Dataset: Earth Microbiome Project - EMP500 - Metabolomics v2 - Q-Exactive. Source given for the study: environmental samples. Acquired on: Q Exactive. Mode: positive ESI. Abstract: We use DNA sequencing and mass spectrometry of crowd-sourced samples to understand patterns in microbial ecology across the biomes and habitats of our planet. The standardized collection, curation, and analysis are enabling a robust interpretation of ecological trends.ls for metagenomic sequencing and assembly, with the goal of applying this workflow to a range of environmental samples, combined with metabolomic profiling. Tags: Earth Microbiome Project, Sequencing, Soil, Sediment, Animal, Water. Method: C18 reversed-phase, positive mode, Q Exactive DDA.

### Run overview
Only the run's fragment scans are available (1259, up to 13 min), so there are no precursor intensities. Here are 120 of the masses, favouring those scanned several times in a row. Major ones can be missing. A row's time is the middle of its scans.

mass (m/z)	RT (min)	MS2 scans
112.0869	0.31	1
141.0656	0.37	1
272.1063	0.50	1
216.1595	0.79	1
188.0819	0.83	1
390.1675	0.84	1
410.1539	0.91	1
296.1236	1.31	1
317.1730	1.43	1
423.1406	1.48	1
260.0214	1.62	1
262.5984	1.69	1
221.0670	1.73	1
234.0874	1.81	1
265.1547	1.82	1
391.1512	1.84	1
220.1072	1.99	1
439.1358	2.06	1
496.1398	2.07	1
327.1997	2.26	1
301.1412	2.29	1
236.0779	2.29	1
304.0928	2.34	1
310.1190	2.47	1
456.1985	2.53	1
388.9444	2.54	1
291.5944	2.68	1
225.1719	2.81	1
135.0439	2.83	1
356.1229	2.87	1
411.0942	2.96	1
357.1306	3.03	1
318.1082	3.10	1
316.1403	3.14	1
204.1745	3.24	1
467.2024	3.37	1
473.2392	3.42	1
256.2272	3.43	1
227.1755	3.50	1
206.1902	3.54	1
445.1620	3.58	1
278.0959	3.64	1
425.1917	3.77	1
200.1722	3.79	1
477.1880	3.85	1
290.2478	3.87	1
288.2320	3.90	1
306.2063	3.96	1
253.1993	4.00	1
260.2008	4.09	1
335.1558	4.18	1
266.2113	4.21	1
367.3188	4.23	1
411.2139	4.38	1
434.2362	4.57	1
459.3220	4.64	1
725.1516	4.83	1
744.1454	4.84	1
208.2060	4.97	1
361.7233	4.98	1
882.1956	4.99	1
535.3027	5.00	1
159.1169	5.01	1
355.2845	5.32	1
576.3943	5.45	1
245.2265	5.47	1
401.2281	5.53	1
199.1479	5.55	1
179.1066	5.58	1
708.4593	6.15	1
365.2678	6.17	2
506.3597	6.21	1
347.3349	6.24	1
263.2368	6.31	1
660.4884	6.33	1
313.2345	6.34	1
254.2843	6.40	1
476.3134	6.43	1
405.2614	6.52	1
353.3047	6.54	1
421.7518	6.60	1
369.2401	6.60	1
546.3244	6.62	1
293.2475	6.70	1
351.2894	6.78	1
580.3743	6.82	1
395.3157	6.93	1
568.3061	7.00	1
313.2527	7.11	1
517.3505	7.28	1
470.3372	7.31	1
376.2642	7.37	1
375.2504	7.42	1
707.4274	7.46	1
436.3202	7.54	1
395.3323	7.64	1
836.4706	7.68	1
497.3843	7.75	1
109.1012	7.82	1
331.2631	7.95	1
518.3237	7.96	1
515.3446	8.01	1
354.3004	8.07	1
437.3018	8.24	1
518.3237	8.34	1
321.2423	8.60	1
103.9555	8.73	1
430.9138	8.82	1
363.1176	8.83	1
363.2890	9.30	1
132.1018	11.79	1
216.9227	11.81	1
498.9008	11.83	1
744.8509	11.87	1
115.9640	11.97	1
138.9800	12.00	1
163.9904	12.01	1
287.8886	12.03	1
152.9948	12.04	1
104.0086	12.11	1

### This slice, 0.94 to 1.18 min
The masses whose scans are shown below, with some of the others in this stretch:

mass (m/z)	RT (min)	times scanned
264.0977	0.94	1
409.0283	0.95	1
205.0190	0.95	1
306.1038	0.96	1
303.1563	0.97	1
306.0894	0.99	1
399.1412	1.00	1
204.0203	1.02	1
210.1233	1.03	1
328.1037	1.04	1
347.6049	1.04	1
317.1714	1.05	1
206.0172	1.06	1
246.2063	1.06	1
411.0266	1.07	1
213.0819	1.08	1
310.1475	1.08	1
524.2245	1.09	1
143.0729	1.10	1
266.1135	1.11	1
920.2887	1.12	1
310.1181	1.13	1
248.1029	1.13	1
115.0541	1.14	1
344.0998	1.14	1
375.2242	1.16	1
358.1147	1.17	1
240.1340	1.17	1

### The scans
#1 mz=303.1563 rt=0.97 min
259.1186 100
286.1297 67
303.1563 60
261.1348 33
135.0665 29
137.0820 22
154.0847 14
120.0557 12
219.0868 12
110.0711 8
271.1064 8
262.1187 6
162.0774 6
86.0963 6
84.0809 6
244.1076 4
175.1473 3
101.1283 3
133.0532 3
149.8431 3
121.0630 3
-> Neutral losses: NH3 to 286.1297. Fragments with one fitting formula: 162.0774 C7H8N5+, 137.0820 C6H9N4+, 135.0665 C6H7N4+, 120.0557 C6H6N3+, 110.0711 C5H8N3+. Formula candidates: C14H19N6O2+, score 0.79; C14H27N2OS2+, score 0.20. If right, neutral C14H18N6O2, [M+H]+.

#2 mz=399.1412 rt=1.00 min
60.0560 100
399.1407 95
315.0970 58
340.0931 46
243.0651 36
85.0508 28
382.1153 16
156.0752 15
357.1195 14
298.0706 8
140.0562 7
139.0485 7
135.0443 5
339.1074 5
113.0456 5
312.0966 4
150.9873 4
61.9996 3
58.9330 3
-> Neutral losses: NH3 to 382.1153.

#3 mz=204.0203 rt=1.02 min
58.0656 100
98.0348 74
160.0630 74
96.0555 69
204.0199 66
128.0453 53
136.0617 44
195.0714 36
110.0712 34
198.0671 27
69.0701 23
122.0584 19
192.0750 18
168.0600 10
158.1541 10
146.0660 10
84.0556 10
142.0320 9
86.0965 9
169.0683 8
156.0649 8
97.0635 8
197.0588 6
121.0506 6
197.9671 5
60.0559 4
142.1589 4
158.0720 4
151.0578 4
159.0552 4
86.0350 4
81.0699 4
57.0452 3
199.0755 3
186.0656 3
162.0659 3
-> Fragments with one fitting formula: 98.0348 C3H4N3O+, 84.0556 C3H6N3+.

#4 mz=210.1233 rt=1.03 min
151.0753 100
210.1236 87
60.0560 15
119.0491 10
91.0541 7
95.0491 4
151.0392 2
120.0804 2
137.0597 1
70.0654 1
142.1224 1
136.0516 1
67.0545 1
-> Likely formula C10H15N3O2 ([M+H]+, ion C10H16N3O2+).
Candidates for C10H15N3O2 [M+H]+, with the chance of each:
COc1cc(CCNC(=N)N)ccc1O (in silico) 22%
something else 78%

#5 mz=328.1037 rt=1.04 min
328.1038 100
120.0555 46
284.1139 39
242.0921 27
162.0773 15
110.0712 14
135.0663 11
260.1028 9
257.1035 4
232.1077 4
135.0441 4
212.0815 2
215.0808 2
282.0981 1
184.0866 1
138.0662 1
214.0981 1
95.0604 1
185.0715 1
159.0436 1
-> Likely formula C15H13N5O4 ([M+H]+, ion C15H14N5O4+).

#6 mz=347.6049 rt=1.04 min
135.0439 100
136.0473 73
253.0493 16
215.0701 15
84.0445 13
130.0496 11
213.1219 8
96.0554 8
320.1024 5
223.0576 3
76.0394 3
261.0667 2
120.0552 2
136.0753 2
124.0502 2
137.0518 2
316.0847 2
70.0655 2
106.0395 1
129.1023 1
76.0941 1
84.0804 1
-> Fragments with one fitting formula: 130.0496 C5H8NO3+, 96.0554 C4H6N3+, 84.0445 C4H6NO+.

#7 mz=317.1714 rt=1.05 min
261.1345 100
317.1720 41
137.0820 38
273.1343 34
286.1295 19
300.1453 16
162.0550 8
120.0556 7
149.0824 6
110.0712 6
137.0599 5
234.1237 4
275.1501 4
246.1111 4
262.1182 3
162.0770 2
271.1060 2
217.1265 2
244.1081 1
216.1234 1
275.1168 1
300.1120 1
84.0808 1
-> Neutral losses: NH3 to 300.1453, CH5N to 286.1295. Likely formula C15H20N6O2 ([M+H]+, ion C15H21N6O2+).

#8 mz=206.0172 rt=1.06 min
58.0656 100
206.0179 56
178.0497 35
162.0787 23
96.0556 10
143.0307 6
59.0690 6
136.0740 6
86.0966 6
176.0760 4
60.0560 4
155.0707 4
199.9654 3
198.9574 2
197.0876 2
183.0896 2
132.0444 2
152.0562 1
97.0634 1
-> Unknown.

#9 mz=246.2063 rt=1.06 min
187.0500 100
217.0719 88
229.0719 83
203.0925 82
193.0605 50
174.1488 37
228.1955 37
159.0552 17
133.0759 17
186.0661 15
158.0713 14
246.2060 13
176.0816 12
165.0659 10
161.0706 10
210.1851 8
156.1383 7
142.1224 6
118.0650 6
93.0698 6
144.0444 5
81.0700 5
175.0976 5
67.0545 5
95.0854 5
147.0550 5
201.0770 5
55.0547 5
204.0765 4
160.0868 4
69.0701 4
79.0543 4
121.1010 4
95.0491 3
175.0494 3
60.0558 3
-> Neutral losses: H2O to 228.1955. Ion formula probably C13H28NO3+. This ion alone may not settle the call. Much of the strong signal is not assigned to this ion.

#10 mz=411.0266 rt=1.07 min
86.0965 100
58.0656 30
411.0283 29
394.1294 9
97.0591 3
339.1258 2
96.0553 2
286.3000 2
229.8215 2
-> Fragments with one fitting formula: 86.0965 C5H12N+, 58.0656 C3H8N+. Possible markers: 86.0965 (leucine or isoleucine immonium).

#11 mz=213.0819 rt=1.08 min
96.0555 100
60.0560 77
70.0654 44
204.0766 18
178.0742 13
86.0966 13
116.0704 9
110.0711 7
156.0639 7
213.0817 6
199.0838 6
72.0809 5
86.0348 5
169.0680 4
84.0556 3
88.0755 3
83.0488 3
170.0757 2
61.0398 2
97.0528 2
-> Fragments with one fitting formula: 110.0711 C5H8N3+, 96.0555 C4H6N3+, 86.0966 C5H12N+, 70.0654 C4H8N+. Possible markers: 70.0654 (proline immonium).

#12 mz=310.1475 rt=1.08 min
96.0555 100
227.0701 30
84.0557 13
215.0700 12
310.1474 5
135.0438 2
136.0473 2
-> Fragments with one fitting formula: 96.0555 C4H6N3+, 84.0557 C3H6N3+.

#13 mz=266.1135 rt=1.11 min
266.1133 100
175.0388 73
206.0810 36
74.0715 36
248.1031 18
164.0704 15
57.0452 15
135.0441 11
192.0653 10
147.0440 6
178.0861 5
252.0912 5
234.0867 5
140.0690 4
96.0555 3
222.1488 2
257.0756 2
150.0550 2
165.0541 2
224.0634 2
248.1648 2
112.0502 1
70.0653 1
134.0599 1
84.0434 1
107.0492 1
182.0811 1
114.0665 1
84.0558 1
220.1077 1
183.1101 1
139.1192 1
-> Likely formula C12H15N3O4 ([M+H]+, ion C12H16N3O4+).

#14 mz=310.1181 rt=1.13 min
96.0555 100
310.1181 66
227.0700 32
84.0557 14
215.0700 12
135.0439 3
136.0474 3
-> Fragments with one fitting formula: 96.0555 C4H6N3+, 84.0557 C3H6N3+. Formula candidates: C17H16N3O3+, score 0.22.

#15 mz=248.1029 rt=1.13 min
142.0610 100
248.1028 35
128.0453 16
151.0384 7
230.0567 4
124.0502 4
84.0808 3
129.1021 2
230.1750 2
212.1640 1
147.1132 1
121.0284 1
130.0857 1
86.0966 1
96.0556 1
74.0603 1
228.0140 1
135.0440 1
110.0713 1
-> Ion formula probably C12H14N3O3+.

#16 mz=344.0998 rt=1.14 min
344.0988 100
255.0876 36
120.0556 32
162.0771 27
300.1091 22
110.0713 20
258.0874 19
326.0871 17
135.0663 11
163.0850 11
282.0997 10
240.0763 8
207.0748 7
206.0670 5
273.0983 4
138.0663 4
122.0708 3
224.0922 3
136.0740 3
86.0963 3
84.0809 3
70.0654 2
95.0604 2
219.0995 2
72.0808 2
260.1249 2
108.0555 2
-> Neutral losses: CO2 to 300.1091. Ion formula probably C15H14N5O5+.

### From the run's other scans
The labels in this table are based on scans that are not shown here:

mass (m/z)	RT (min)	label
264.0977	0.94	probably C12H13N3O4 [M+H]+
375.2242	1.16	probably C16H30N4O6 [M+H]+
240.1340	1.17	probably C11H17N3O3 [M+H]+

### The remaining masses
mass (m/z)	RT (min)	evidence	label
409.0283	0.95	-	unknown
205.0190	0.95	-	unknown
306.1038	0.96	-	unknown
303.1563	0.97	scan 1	unknown
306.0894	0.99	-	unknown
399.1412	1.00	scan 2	unknown
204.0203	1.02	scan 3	unknown
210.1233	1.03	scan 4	probably C10H15N3O2 [M+H]+
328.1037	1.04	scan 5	probably C15H13N5O4 [M+H]+
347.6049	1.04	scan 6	unknown
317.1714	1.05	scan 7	probably C15H20N6O2 [M+H]+
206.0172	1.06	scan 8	unknown
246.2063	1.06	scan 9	tentatively C13H28NO3+ (the spectrum may be mixed)
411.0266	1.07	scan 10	unknown
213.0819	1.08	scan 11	unknown
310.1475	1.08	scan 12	unknown
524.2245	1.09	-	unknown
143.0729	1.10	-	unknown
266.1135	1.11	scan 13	probably C12H15N3O4 [M+H]+
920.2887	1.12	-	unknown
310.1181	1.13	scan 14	unknown
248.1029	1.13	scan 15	tentatively C12H14N3O3+
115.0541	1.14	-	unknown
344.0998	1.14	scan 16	tentatively C15H14N5O5+
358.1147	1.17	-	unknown